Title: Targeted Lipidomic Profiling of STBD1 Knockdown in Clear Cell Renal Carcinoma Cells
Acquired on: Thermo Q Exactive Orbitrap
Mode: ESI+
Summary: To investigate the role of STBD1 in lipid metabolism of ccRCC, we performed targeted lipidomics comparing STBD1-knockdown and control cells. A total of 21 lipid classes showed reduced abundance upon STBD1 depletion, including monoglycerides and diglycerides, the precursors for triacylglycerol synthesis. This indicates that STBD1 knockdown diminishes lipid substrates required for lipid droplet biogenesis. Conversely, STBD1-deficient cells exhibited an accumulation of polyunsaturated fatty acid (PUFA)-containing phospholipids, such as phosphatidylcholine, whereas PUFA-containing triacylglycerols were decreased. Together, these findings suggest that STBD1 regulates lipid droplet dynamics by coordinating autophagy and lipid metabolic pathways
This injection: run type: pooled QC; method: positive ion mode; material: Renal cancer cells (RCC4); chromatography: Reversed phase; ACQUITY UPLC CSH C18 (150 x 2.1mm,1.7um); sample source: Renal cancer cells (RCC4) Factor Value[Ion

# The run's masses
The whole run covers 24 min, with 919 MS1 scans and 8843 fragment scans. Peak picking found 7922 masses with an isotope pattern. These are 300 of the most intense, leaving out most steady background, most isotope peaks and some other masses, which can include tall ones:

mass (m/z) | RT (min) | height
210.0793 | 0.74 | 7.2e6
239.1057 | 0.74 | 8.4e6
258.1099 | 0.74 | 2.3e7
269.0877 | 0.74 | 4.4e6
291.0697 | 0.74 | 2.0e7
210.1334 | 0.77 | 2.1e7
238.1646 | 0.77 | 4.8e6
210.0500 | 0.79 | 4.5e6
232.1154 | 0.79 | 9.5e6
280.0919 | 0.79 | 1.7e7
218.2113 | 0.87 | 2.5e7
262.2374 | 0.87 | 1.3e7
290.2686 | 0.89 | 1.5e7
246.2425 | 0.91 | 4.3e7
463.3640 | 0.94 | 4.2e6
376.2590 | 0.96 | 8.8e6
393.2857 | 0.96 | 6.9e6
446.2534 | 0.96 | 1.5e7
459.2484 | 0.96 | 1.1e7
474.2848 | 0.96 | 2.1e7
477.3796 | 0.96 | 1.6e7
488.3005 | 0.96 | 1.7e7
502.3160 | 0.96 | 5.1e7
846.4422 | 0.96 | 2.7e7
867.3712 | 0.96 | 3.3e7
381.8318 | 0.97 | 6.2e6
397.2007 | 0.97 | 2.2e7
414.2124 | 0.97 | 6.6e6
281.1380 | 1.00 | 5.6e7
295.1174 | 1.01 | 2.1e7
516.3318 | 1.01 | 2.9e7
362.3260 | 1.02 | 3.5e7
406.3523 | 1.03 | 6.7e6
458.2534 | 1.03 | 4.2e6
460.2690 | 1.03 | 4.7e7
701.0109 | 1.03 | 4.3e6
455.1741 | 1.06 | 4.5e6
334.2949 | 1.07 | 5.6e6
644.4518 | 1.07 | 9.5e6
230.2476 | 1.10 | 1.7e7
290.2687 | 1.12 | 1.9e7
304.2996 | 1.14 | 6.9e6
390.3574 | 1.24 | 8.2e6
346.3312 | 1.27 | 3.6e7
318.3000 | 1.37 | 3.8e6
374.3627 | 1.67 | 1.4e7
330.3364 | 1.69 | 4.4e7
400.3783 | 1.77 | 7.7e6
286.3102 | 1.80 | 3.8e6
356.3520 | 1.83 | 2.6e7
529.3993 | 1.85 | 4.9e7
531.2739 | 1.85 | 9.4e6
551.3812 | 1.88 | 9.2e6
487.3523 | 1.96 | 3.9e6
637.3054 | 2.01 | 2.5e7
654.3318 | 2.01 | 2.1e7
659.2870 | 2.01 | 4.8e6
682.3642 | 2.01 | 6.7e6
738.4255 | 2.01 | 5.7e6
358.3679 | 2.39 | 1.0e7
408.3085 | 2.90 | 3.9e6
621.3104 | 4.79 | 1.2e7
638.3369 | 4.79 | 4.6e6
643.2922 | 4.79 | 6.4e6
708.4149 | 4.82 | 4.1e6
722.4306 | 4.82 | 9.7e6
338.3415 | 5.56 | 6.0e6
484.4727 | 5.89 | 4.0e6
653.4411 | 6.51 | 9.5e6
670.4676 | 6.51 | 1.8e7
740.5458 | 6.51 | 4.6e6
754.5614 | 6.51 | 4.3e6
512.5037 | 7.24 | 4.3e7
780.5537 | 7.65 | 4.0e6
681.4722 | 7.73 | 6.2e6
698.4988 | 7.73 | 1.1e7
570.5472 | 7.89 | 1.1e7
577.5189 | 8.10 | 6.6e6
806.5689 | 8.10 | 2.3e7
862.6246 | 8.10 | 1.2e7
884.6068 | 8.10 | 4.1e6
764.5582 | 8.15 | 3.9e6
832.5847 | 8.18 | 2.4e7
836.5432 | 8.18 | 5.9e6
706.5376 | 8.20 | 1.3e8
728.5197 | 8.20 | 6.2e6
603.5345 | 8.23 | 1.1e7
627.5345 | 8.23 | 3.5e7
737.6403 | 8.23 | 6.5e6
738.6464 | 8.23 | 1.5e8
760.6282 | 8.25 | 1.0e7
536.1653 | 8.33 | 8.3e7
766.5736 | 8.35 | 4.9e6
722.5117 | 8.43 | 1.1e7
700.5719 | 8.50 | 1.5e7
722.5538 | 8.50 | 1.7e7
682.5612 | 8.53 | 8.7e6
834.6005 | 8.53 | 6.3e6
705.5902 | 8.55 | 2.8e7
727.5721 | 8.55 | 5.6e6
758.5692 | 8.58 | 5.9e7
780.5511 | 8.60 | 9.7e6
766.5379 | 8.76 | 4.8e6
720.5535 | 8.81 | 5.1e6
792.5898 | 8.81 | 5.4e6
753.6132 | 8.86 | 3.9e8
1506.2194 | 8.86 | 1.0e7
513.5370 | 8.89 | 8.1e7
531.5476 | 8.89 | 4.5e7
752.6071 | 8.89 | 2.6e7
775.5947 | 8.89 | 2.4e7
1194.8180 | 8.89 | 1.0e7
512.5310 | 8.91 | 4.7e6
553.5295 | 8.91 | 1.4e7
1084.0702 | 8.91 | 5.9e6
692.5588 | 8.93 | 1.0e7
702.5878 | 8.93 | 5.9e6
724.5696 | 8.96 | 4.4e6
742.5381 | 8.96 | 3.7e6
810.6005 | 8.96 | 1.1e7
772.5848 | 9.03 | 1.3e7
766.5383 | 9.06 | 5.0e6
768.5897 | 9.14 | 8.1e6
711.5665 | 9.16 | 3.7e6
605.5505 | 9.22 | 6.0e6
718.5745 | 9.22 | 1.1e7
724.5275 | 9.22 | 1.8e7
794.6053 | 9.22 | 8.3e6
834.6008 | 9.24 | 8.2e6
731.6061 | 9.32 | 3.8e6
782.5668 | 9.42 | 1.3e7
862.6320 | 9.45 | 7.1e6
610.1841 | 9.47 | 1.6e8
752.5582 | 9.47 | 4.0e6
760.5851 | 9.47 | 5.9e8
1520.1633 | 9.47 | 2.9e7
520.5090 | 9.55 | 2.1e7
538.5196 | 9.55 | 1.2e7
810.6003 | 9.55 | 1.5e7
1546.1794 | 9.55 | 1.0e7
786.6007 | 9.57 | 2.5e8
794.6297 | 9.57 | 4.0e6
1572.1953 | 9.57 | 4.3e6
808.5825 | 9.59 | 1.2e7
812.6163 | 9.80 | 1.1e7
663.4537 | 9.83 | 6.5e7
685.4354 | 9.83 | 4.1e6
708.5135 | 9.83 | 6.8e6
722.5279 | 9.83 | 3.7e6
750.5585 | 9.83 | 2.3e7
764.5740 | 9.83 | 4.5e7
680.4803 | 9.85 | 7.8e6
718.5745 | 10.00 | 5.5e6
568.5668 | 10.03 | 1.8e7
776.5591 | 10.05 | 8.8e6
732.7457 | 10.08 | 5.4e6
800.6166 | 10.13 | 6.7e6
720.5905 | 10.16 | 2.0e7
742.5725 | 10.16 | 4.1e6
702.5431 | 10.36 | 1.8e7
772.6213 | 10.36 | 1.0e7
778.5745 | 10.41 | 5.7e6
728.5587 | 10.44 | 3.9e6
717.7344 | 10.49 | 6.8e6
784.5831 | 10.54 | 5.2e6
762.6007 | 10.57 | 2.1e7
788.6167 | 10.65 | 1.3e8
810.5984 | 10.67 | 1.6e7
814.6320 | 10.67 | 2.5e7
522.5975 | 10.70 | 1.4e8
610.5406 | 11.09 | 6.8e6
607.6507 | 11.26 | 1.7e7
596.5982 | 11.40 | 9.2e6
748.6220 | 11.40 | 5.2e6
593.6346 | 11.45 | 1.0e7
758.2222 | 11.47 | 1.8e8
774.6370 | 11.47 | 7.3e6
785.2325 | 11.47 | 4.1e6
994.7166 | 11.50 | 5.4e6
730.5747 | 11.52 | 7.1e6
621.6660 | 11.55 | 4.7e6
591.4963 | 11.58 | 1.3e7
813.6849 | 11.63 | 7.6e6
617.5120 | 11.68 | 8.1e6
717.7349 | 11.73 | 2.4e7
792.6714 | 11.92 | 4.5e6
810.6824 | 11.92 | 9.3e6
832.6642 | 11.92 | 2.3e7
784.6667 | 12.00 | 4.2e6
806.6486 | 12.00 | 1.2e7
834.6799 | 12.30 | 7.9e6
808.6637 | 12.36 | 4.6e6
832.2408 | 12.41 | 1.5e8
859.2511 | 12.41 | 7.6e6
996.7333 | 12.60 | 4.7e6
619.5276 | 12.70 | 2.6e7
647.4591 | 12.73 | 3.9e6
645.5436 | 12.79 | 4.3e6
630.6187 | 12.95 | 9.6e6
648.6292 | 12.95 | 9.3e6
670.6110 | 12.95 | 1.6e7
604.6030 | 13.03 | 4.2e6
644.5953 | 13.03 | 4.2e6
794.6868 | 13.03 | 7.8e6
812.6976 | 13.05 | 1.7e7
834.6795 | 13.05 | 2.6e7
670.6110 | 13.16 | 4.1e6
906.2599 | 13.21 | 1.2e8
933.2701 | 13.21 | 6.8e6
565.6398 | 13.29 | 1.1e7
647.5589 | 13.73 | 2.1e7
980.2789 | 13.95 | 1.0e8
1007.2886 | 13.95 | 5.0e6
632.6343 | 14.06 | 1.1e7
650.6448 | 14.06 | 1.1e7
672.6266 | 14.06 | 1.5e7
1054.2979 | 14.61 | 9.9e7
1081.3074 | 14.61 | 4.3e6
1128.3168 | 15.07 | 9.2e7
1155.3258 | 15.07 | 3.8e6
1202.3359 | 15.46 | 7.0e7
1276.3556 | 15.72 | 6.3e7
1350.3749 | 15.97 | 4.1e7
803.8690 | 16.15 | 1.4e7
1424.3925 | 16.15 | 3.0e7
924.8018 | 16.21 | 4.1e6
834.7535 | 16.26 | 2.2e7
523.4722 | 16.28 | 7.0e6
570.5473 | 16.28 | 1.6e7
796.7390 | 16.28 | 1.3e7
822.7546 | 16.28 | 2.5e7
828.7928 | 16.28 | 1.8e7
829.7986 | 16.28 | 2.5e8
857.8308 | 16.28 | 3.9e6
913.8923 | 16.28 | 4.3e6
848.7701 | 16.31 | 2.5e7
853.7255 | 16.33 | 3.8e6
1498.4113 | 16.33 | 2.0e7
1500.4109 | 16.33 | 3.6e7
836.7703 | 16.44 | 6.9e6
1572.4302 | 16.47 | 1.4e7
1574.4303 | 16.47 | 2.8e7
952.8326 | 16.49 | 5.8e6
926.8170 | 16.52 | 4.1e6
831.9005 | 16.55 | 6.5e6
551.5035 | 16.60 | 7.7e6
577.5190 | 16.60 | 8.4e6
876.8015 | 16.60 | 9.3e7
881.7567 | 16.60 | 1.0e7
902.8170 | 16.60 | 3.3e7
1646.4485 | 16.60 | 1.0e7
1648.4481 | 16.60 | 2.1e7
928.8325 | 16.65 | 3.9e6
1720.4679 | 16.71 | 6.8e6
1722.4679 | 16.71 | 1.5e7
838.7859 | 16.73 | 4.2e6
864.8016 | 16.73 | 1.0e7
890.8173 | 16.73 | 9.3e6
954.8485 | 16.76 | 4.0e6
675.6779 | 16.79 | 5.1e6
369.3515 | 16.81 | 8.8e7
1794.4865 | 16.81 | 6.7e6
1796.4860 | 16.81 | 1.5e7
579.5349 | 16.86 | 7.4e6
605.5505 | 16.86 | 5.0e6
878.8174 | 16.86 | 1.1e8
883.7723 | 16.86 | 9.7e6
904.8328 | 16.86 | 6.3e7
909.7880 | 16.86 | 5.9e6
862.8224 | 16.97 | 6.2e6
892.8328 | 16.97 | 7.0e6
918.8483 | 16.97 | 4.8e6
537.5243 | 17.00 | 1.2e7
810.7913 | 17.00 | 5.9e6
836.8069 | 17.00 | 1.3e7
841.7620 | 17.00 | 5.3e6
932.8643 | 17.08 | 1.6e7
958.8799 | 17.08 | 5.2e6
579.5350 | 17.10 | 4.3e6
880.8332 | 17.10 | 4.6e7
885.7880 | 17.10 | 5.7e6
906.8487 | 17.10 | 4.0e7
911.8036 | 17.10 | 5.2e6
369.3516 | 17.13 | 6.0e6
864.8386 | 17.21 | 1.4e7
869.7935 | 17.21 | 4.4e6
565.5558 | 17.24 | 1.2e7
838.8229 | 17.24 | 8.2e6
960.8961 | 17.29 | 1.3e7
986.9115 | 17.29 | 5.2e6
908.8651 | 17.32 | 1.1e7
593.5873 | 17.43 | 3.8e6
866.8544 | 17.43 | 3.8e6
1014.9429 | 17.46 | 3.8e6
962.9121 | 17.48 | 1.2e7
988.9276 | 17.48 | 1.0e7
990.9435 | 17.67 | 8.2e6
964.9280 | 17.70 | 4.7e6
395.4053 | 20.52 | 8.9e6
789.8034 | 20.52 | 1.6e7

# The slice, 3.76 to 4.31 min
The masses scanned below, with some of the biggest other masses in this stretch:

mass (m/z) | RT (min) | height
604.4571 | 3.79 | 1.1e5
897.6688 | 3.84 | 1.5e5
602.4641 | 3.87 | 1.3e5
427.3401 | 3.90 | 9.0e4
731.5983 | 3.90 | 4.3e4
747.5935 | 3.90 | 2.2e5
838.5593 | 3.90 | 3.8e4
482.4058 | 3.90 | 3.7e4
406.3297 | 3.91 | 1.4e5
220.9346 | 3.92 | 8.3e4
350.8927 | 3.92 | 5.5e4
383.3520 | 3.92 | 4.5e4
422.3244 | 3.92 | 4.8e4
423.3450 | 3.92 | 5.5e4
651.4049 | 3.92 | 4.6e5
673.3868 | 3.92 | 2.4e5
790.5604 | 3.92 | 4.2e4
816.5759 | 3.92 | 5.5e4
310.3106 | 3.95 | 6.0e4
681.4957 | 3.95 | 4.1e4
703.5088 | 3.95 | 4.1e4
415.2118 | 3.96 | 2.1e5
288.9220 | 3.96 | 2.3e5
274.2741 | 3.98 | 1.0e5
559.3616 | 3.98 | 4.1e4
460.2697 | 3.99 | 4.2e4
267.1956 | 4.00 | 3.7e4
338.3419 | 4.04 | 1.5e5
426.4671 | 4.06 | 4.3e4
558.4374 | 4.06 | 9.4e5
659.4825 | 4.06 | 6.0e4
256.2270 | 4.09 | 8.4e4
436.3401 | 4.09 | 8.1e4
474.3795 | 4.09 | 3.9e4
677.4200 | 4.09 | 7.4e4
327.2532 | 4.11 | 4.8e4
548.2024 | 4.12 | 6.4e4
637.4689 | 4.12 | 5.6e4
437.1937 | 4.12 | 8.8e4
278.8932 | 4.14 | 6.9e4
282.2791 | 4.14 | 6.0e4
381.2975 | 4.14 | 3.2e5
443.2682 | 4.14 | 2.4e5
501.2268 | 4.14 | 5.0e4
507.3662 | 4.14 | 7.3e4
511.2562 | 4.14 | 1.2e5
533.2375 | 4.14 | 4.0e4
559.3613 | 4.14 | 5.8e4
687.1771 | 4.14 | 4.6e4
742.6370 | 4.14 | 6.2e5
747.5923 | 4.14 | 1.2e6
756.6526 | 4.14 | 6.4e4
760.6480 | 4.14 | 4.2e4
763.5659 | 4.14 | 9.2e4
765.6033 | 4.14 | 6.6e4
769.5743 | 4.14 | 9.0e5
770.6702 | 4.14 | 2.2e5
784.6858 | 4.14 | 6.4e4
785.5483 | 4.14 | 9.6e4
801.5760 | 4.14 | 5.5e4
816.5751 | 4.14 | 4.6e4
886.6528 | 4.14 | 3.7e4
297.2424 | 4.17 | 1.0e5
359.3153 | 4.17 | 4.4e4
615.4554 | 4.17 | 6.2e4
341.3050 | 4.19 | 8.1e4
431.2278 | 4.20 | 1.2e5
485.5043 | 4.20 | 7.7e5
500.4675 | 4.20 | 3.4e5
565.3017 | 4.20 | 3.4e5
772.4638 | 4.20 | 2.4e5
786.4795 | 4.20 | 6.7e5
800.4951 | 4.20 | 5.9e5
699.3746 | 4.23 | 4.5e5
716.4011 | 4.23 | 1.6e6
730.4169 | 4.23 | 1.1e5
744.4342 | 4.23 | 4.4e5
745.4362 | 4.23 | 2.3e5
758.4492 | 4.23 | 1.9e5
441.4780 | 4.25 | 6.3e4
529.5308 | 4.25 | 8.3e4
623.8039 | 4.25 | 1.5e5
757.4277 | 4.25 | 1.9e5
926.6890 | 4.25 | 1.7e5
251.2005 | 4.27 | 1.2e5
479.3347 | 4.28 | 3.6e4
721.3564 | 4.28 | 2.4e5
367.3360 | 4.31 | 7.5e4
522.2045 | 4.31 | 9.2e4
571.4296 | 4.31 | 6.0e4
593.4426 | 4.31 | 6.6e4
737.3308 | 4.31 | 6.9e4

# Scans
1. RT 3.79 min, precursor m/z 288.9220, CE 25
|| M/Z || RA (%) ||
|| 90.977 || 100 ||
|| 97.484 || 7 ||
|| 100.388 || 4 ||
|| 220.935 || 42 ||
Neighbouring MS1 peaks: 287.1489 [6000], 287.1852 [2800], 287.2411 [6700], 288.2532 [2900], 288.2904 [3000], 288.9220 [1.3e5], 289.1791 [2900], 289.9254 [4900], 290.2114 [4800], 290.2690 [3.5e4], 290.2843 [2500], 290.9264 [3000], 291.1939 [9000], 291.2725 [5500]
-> Reads as inorganic or metal-containing ion. This scan alone may not settle the call.

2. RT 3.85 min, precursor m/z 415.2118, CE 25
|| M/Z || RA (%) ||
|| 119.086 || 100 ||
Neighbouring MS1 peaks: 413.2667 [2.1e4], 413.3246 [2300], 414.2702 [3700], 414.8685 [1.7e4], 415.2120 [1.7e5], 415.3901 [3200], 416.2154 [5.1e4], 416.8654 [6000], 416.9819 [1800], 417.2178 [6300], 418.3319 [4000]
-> Tentative composition C24H31O6+.
Peaks:
  119.086 C9H11+

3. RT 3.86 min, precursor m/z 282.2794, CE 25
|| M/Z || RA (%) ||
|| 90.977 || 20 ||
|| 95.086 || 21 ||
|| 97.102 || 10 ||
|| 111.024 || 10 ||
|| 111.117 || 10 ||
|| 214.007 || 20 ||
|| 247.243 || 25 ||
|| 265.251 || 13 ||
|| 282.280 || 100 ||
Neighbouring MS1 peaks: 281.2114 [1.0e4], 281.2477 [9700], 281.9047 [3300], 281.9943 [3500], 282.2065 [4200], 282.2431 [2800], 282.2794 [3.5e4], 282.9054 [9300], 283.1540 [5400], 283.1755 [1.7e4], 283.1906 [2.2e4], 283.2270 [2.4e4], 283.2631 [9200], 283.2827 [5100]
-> Composition C18H36NO+; not identified further.
Peaks:
  95.086 C7H11+
  97.102 C7H13+
  111.117 C8H15+
  247.243 C18H31+ (H2O + NH3 lost)
  282.280 precursor

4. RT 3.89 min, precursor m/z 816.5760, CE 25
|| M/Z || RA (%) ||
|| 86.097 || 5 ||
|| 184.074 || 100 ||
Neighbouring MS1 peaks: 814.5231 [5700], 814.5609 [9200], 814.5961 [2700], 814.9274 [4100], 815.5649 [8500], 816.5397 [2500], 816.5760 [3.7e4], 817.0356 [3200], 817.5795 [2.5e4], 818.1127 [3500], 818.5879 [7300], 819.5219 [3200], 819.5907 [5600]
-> Tentative composition C44H83NO10P+. Likely class: Glycerophospholipids.
Peaks:
  86.097 C5H12N+
  184.074 C5H15NO4P+

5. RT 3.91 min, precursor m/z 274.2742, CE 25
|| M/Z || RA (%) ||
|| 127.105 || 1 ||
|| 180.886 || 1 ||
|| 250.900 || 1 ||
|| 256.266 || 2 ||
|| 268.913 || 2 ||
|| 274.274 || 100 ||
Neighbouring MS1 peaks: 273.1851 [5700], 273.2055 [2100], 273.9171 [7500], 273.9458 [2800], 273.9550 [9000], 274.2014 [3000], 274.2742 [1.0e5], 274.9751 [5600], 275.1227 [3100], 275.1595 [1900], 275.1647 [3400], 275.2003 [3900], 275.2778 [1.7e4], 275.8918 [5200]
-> Tentative composition C16H36NO2+.

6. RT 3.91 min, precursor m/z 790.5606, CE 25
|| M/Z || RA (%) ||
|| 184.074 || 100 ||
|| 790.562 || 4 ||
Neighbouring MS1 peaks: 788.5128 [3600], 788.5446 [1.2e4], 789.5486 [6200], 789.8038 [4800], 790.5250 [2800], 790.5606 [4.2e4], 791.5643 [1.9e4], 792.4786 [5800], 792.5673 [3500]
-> Tentative composition C42H81NO10P+. Likely class: Glycerophospholipids.
Peaks:
  184.074 C5H15NO4P+
  790.562 precursor

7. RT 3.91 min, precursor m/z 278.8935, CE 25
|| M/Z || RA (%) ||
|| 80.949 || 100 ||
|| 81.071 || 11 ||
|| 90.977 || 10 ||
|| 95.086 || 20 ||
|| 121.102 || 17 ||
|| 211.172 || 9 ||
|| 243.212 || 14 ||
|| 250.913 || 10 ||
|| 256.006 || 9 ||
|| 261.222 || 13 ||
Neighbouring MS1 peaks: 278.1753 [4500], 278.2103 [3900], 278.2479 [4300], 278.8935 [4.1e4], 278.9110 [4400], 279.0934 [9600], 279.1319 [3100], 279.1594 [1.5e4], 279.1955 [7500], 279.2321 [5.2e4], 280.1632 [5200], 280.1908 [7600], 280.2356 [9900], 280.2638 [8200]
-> Reads as inorganic or metal-containing ion. This scan alone may not settle the call. The spectrum may be mixed.

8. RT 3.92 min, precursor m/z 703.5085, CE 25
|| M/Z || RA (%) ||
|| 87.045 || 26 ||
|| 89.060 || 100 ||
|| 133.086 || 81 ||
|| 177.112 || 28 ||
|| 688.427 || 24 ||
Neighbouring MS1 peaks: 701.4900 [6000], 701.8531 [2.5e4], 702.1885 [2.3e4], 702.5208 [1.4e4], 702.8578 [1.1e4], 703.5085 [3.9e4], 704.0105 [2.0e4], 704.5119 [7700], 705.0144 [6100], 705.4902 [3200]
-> Fragments with one fitting formula: 133.086 C6H13O3+, 89.060 C4H9O2+, 87.045 C4H7O2+.

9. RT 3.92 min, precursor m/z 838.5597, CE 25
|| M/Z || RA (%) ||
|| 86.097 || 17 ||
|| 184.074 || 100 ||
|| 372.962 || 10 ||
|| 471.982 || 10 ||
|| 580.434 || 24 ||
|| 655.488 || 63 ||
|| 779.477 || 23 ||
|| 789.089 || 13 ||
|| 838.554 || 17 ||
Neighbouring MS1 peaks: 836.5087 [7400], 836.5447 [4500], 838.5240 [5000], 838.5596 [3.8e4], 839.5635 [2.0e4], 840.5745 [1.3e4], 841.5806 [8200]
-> Tentative composition C46H81NO10P+.
Peaks:
  86.097 C5H12N+
  184.074 C5H15NO4P+
  655.488 C41H68O4P+
  838.554 precursor

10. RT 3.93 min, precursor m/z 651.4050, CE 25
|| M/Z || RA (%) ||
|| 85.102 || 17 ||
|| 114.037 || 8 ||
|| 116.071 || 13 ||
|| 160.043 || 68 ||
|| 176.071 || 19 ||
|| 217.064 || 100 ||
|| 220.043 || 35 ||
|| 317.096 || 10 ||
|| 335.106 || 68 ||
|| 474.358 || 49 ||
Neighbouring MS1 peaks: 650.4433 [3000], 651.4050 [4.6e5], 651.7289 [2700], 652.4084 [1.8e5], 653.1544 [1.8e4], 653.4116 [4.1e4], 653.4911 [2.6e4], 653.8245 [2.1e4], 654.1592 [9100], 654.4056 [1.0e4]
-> Fragments with one fitting formula: 116.071 C5H10NO2+, 85.102 C6H13+.

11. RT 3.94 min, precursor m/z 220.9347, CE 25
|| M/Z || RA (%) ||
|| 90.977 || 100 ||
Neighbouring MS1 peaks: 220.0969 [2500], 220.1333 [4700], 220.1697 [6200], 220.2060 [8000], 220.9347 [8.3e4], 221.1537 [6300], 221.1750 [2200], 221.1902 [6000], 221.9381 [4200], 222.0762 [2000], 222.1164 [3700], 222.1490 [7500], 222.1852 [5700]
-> Reads as inorganic or metal-containing ion.

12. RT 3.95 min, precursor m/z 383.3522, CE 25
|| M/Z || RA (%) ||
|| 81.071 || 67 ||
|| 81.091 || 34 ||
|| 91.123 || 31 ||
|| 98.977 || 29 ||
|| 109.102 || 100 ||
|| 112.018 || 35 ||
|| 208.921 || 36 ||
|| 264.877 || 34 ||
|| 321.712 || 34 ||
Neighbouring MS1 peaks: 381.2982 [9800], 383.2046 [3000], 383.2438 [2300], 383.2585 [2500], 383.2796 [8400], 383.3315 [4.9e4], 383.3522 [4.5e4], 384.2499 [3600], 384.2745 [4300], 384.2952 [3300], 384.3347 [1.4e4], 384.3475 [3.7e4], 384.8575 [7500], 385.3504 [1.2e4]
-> Tentative composition C24H47O3+. The spectrum may be mixed.

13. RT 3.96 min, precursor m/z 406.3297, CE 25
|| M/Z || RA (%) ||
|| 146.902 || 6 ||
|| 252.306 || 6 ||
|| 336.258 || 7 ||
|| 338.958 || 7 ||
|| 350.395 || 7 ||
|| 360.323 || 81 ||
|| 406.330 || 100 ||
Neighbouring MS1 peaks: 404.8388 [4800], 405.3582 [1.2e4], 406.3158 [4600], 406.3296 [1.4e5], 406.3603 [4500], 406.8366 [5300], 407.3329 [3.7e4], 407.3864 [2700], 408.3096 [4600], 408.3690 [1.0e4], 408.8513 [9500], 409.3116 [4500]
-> Tentative composition C23H45NNaO3+. This scan alone may not settle the call.

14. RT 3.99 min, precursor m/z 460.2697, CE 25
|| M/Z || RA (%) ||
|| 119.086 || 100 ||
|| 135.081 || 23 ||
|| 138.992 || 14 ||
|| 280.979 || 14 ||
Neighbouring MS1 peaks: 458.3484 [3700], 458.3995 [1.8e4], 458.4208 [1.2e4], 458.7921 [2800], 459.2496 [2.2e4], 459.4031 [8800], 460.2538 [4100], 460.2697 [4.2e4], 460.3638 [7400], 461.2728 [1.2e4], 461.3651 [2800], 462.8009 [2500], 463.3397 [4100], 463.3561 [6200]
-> Tentative composition C26H38NO6+.
Peaks:
  119.086 C9H11+
  135.081 C9H11O+

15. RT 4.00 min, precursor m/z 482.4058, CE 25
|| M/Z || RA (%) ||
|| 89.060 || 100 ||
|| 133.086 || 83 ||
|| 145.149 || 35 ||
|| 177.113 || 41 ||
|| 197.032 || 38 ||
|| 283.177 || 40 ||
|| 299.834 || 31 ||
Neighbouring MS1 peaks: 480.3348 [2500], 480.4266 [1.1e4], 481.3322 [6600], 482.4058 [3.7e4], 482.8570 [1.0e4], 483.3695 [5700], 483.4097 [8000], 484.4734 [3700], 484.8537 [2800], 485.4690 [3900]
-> [M+NH4]+ of C25H52O7; a weak lead is CCCCCCCCCCCCCOCCOCCOCCOCCOCCOCCO or something close to it.
Structure candidates for C25H52O7 [M+NH4]+, most likely first:
  CCCCCCCCCCCCCOCCOCCOCCOCCOCCOCCO 0.31
  none of these 0.69
Peaks:
  283.177 C12H27O7+

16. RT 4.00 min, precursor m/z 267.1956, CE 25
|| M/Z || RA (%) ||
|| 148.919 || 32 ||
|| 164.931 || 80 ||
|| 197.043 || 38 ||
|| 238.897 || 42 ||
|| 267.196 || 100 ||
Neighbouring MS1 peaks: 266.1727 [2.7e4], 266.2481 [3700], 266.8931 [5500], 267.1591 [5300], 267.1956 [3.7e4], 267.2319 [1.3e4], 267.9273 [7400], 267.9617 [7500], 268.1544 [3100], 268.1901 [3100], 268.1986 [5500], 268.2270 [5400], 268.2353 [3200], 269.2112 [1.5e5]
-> Tentative composition C16H27O3+. This scan alone may not settle the call.

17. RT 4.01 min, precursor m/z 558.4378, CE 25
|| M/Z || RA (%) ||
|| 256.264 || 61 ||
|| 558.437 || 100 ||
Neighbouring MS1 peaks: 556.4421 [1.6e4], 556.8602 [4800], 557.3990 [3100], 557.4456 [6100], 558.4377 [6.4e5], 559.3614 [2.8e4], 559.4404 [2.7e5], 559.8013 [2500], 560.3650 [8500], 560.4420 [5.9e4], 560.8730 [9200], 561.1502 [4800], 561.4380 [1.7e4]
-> No confident match or formula.

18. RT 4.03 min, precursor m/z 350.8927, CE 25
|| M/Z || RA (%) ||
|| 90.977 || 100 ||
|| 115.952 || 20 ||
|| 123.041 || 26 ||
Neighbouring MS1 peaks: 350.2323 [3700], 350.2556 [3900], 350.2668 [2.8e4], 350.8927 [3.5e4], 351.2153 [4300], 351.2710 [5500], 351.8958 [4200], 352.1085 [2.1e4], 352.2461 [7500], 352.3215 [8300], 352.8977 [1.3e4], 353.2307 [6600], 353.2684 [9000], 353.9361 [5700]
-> Reads as inorganic or metal-containing ion. This scan alone may not settle the call.

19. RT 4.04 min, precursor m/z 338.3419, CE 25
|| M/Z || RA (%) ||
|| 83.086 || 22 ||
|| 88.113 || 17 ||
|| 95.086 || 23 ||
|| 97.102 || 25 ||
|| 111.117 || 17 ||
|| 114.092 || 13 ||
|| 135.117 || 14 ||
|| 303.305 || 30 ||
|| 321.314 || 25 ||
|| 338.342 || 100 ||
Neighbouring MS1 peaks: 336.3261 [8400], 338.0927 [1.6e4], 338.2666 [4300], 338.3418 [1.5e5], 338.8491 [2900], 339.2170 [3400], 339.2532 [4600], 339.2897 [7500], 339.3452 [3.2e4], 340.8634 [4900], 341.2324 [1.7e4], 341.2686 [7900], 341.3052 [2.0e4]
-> Lipid FA 22:1 amide (C22H43NO, [M+H]+); chains and positions are not fixed.
Peaks:
  83.086 C6H11+
  88.113 C5H14N+
  95.086 C7H11+
  97.102 C7H13+
  111.117 C8H15+
  114.092 C6H12NO+
  135.117 C10H15+
  303.305 C22H39+ (H2O + NH3 lost)
  338.342 precursor

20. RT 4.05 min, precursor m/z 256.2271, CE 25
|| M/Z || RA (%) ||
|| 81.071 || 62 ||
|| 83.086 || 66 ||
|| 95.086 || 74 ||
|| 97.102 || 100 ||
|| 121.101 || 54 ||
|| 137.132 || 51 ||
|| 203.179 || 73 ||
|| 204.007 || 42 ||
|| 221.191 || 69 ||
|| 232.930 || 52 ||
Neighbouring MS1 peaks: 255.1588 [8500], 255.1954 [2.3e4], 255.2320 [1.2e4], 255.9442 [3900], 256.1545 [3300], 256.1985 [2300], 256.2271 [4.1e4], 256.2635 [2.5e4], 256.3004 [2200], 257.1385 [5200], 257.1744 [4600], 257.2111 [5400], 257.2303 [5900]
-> Composition C15H30NO2+; not identified further.
Peaks:
  81.071 C6H9+
  83.086 C6H11+
  95.086 C7H11+
  97.102 C7H13+
  121.101 C9H13+
  137.132 C10H17+
  203.179 C15H23+ (2 H2O + NH3 lost)
  221.191 C15H25O+ (H2O + NH3 lost)

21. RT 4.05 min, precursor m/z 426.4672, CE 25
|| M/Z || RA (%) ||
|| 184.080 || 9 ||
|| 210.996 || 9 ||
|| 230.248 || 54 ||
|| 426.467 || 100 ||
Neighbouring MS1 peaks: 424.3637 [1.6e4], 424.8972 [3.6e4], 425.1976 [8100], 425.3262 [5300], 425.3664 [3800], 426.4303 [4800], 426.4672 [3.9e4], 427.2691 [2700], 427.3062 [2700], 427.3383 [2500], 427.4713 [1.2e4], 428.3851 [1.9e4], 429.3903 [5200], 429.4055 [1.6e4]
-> Composition C28H60NO+; not identified further.
Structure candidates for C28H59NO [M+H]+, most likely first:
  N,N-di(tetradecyl)hydroxylamine, CCCCCCCCCCCCCCN(O)CCCCCCCCCCCCCC 0.17
  N-tetradecyltetradecan-1-amine oxide, CCCCCCCCCCCCCC[NH+]([O-])CCCCCCCCCCCCCC 0.05
  2-[dodecyl(tetradecyl)amino]ethanol, CCCCCCCCCCCCCCN(CCO)CCCCCCCCCCCC 0.03
  none of these 0.75
Peaks:
  230.248 C14H32NO+
  426.467 precursor

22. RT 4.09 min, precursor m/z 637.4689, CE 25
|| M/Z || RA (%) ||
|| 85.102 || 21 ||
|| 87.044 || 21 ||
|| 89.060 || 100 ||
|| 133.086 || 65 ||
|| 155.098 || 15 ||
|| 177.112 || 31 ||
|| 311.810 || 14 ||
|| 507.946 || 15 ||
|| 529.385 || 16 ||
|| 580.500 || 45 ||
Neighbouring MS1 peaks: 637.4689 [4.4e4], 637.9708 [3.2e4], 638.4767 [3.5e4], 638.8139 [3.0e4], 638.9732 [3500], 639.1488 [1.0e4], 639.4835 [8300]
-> Fragments with one fitting formula: 89.060 C4H9O2+, 87.044 C4H7O2+, 85.102 C6H13+.

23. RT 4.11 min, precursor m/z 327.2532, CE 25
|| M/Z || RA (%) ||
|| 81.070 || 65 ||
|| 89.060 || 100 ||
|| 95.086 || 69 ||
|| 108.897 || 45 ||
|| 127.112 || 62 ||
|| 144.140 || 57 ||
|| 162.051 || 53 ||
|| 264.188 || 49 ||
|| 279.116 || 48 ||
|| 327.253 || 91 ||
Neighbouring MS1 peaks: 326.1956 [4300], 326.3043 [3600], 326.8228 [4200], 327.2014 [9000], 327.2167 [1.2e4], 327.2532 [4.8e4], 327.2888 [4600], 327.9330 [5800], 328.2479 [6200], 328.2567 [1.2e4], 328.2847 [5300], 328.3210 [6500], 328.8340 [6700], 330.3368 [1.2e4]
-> Tentative composition C19H35O4+.
Structure candidates, most likely first:
  1,2-dihydroxyheptadec-16-yn-4-yl acetate, C#CCCCCCCCCCCCC(CC(O)CO)OC(C)=O as [M+H]+ 0.14
  bempedoic acid, CC(C)(CCCCCC(O)CCCCCC(C)(C)C(=O)O)C(=O)O as [M+H-H2O]+ 0.09
  Avocadyne Acetate, C#CCCCCCCCCCCCC(O)CC(O)COC(C)=O as [M+H]+ 0.05
  Avocadyne 2-acetate, C#CCCCCCCCCCCCC(O)CC(CO)OC(C)=O as [M+H]+ 0.05
  none of these 0.67
Peaks:
  81.070 C6H9+
  95.086 C7H11+
  127.112 C8H15O+
  327.253 precursor

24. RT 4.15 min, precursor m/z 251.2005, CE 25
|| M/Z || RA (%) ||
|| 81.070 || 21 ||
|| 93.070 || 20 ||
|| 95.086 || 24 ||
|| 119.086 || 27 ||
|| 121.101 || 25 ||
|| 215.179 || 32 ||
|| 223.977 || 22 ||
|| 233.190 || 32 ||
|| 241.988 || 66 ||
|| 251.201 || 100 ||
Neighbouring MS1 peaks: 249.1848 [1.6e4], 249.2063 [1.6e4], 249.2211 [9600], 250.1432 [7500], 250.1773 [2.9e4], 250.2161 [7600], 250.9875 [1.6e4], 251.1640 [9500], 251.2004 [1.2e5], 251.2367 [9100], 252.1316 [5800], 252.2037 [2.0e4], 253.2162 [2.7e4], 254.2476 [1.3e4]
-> Composition C16H27O2+; not identified further.
Peaks:
  81.070 C6H9+
  93.070 C7H9+
  95.086 C7H11+
  119.086 C9H11+
  121.101 C9H13+
  233.190 C16H25O+ (H2O lost)
  251.201 precursor

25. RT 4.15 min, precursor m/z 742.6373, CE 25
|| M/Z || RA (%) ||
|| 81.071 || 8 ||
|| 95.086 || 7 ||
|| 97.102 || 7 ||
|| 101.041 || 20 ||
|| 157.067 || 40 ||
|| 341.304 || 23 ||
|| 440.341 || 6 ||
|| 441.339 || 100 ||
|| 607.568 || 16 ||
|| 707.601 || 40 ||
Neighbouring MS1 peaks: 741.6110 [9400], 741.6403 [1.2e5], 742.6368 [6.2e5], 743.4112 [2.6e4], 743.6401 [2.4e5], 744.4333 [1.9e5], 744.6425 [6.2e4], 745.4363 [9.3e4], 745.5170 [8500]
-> DG 18:0_26:6, C47H80O5, [M+NH4]+; diacylglycerol by its class-specific fragments.
Peaks:
  81.071 C6H9+
  95.086 C7H11+
  97.102 C7H13+
  441.339 C29H45O3+
  607.568 C39H75O4+
  707.601 C47H79O4+ (H2O + NH3 lost)

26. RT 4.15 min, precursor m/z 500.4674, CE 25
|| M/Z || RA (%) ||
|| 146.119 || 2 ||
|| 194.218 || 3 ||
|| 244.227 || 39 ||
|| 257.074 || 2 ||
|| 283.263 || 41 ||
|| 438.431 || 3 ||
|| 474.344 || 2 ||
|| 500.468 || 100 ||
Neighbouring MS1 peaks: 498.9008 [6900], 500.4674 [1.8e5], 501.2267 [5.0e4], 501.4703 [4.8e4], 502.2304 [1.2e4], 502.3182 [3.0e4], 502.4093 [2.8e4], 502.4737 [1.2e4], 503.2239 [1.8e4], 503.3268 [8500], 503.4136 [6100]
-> Likely formula C30H61NO4 ([M+H]+, ion C30H62NO4+).

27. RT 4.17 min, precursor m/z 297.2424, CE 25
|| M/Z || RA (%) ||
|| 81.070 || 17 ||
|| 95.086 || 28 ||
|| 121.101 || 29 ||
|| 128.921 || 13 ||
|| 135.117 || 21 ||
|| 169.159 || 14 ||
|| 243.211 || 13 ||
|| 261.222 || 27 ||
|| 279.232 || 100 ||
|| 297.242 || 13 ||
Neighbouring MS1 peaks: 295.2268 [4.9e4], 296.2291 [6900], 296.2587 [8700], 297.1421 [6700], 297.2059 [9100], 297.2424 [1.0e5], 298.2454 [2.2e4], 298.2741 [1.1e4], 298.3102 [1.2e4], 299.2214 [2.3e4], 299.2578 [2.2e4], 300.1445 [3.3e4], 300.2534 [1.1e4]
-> Composition C18H33O3+; not identified further.
Peaks:
  81.070 C6H9+
  95.086 C7H11+
  121.101 C9H13+
  135.117 C10H15+
  169.159 C11H21O+
  261.222 C18H29O+ (2 H2O lost)
  279.232 C18H31O2+ (H2O lost)
  297.242 precursor

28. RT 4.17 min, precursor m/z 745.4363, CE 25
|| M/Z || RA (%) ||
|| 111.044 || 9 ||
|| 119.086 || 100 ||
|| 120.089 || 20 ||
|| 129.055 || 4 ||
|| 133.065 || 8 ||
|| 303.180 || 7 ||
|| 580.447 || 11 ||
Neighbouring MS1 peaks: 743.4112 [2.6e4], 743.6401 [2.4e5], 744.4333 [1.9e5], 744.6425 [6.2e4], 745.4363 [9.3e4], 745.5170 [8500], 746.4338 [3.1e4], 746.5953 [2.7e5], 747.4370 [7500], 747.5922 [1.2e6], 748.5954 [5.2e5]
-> Fragments with one fitting formula: 119.086 C9H11+, 111.044 C6H7O2+.

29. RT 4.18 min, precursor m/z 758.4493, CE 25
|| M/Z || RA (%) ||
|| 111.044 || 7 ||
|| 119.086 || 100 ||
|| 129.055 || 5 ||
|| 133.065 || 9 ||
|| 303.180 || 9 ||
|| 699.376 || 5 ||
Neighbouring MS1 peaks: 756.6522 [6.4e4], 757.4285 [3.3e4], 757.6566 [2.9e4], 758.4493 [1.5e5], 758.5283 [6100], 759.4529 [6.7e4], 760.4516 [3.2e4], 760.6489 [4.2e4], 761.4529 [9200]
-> Fragments with one fitting formula: 119.086 C9H11+, 111.044 C6H7O2+.

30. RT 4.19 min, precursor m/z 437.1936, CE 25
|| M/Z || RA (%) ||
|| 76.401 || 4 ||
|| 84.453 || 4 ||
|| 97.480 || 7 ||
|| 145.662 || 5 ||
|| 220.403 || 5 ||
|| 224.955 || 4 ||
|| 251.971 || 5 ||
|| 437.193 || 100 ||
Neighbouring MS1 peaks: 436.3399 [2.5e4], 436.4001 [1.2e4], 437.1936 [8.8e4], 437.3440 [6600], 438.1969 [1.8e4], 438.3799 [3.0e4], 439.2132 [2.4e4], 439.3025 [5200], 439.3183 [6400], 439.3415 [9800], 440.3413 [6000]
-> Composition C24H30NaO6+; not identified further. Another ion of the same compound would help confirm this.

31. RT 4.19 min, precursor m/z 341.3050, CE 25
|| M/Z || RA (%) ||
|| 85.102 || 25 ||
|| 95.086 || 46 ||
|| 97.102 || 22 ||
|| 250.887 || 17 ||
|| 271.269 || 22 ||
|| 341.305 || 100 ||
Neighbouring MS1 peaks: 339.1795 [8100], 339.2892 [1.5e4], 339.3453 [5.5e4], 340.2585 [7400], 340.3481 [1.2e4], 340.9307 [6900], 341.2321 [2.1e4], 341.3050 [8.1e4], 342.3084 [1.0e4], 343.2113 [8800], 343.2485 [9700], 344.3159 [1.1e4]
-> Composition C21H41O3+; not identified further.
Structure candidates for C21H40O3 [M+H]+, most likely first:
  Glycidyl stearate, CCCCCCCCCCCCCCCCCC(=O)OCC1CO1 0.14
  none of these 0.86
Peaks:
  85.102 C6H13+
  95.086 C7H11+
  97.102 C7H13+
  341.305 precursor

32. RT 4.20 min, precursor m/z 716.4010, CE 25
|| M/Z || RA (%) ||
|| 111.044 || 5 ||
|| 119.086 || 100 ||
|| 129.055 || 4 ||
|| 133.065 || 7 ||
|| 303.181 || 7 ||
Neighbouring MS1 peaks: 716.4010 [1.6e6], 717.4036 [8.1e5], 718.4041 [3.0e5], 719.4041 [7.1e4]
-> Fragments with one fitting formula: 133.065 C9H9O+, 119.086 C9H11+.

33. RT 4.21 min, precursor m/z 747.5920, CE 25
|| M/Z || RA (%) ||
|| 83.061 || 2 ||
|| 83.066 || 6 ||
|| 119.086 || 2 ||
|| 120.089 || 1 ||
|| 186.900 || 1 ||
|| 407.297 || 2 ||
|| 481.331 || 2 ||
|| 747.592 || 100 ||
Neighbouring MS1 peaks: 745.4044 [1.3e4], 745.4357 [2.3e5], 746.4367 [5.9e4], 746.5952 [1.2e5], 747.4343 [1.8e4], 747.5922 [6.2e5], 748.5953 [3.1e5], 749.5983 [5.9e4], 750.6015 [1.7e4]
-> Appears at about the same time as scan 25, and together they fit one molecule, C47H80O5, as [M+NH4]+ there and [M+Na]+ here. Going by this scan only: Fragments with one fitting formula: 119.086 C9H11+, 83.061 C4H7N2+.

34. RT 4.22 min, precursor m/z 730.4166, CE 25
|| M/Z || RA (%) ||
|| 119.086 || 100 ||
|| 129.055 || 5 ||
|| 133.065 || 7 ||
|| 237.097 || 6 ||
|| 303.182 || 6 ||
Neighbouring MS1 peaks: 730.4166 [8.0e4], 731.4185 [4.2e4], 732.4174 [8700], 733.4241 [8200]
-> Tentative composition C40H60NO11+.
Peaks:
  119.086 C9H11+
  129.055 C6H9O3+
  133.065 C9H9O+
  303.182 C15H27O6+

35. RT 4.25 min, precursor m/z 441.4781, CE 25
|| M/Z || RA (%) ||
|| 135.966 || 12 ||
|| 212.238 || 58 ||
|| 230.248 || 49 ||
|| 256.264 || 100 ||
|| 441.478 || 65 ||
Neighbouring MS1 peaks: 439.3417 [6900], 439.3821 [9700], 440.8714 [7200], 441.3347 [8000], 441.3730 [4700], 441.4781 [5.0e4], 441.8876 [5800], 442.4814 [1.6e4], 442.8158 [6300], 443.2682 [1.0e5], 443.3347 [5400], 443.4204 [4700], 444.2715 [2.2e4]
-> Likely formula C28H60N2O ([M+H]+, ion C28H61N2O+).
Structure candidates for C28H60N2O [M+H]+, most likely first:
  CCCCCCCCCCCCNCCN(CCO)CCCCCCCCCCCC (in silico) 0.12
  none of these 0.88
Peaks:
  212.238 C14H30N+
  230.248 C14H32NO+
  256.264 C16H34NO+
  441.478 precursor

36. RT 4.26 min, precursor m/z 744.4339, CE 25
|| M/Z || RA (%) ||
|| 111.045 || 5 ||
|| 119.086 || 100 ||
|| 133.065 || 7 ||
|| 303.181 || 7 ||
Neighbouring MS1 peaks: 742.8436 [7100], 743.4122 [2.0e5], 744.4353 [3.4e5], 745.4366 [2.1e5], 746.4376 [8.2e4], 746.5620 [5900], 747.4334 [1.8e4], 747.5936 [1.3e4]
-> Fragments with one fitting formula: 133.065 C9H9O+, 119.086 C9H11+, 111.045 C6H7O2+.

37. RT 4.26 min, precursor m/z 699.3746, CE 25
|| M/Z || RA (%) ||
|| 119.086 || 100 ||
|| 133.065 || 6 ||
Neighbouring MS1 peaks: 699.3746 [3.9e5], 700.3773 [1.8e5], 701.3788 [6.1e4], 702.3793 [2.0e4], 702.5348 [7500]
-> Tentative formulas, best first: C39H55O11+ 0.83. Top candidate: [M+H]+ of C39H54O11. Under C39H55O11+: fragment formulas: 133.065 C9H9O+, 119.086 C9H11+.

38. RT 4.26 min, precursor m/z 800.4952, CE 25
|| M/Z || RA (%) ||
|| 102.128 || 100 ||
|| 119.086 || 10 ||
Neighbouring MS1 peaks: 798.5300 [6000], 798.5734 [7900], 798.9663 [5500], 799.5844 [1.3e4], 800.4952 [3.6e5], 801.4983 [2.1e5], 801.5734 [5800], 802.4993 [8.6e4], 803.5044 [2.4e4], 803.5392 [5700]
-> Fragments with one fitting formula: 119.086 C9H11+, 102.128 C6H16N+.

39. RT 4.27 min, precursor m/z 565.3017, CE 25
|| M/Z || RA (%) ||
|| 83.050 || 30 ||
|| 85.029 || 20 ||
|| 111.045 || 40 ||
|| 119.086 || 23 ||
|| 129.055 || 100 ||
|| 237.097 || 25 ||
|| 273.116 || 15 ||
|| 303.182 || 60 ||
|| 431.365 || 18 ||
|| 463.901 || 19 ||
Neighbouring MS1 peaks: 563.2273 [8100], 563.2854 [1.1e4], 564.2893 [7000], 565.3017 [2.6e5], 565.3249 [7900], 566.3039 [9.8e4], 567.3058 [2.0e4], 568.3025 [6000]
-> Fragments with one fitting formula: 129.055 C6H9O3+, 119.086 C9H11+, 111.045 C6H7O2+, 85.029 C4H5O2+, 83.050 C5H7O+. Tentative formulas, best first: C31H41N4O6+ 0.18.

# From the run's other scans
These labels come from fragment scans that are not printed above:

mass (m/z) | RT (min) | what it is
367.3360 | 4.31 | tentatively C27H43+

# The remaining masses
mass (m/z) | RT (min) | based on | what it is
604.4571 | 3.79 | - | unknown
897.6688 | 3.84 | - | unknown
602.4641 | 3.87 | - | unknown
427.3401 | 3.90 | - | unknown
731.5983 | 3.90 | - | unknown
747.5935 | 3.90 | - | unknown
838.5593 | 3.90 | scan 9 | tentatively C46H81NO10P+
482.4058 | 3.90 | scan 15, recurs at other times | tentatively CCCCCCCCCCCCCOCCOCCOCCOCCOCCOCCO or an isomer, C25H52O7 [M+NH4]+, usually a lab contaminant (perhaps background, or a peak's tail)
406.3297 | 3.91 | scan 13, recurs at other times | tentatively C23H45NNaO3+ (perhaps background, or a peak's tail)
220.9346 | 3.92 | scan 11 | probably an inorganic or metal-containing ion
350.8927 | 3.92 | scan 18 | probably an inorganic or metal-containing ion
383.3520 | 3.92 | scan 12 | tentatively C24H47O3+ (the spectrum may be mixed)
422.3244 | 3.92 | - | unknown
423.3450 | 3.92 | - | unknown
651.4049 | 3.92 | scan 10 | unknown
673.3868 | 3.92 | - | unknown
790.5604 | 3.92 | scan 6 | tentatively C42H81NO10P+
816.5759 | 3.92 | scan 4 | tentatively C44H83NO10P+
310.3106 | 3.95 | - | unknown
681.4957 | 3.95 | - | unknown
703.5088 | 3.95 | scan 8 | unknown
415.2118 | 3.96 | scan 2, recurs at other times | tentatively C24H31O6+ (perhaps background, or a peak's tail)
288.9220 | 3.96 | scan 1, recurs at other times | probably an inorganic or metal-containing ion (perhaps background, or a peak's tail)
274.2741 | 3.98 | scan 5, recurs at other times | tentatively C16H36NO2+ (perhaps background, or a peak's tail)
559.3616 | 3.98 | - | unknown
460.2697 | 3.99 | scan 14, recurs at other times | tentatively C26H38NO6+ (perhaps background, or a peak's tail)
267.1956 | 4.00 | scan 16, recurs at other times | tentatively C16H27O3+ (perhaps background, or a peak's tail)
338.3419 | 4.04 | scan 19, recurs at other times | FA 22:1 amide, C22H43NO [M+H]+, usually a lab contaminant (perhaps background, or a peak's tail)
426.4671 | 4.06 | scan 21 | C28H60NO+
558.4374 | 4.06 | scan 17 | unknown
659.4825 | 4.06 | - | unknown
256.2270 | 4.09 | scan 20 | C15H30NO2+
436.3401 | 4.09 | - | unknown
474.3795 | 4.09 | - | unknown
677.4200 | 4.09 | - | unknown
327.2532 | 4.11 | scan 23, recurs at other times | tentatively C19H35O4+ (perhaps background, or a peak's tail)
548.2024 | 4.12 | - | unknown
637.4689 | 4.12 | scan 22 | unknown
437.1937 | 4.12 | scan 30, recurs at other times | probably C24H30NaO6+ (perhaps background, or a peak's tail)
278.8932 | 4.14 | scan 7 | probably an inorganic or metal-containing ion
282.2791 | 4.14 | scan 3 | C18H36NO+
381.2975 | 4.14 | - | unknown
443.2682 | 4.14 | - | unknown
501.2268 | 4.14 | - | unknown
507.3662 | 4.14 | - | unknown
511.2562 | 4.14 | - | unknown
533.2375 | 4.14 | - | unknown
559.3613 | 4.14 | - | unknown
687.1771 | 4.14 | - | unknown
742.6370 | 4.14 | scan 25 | DG 18:0_26:6, C47H80O5 [M+NH4]+
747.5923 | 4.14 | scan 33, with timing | probably [M+Na]+ of the molecule that gives 742.6370 (DG 18:0_26:6)
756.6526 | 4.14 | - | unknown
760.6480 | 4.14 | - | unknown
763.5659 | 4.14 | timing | probably [M+K]+ of the molecule that gives 742.6370 (DG 18:0_26:6)
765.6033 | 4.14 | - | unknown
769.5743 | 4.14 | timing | probably [M+2Na-H]+ of the molecule that gives 742.6370 (DG 18:0_26:6)
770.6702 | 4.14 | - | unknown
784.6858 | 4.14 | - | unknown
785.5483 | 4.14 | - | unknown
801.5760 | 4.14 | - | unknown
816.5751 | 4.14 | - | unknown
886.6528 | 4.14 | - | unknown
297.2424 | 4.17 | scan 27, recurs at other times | C18H33O3+ (perhaps background, or a peak's tail)
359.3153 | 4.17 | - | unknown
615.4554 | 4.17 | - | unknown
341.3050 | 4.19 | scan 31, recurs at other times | C21H41O3+ (perhaps background, or a peak's tail)
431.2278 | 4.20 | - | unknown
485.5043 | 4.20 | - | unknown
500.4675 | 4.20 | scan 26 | probably C30H61NO4 [M+H]+
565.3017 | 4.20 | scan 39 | unknown
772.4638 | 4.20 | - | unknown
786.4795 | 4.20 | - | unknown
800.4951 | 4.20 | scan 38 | unknown
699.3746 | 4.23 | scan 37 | unknown
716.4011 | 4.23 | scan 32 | unknown
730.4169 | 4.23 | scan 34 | tentatively C40H60NO11+
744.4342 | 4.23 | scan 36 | unknown
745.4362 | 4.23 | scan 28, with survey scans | probably an isotope peak of 744.4342
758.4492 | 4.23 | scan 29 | unknown
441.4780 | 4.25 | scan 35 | probably C28H60N2O [M+H]+
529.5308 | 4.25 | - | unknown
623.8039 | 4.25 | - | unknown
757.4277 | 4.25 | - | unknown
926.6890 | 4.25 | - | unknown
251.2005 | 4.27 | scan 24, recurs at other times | C16H27O2+ (perhaps background, or a peak's tail)
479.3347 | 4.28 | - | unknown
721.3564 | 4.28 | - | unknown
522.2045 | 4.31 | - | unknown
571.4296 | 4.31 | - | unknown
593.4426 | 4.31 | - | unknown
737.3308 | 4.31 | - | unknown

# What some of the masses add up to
- At 4.14 min, 4 masses probably come from one molecule, DG 18:0_26:6 (C47H80O5): 742.6370 [M+NH4]+, 747.5923 [M+Na]+, 763.5659 [M+K]+ and 769.5743 [M+2Na-H]+.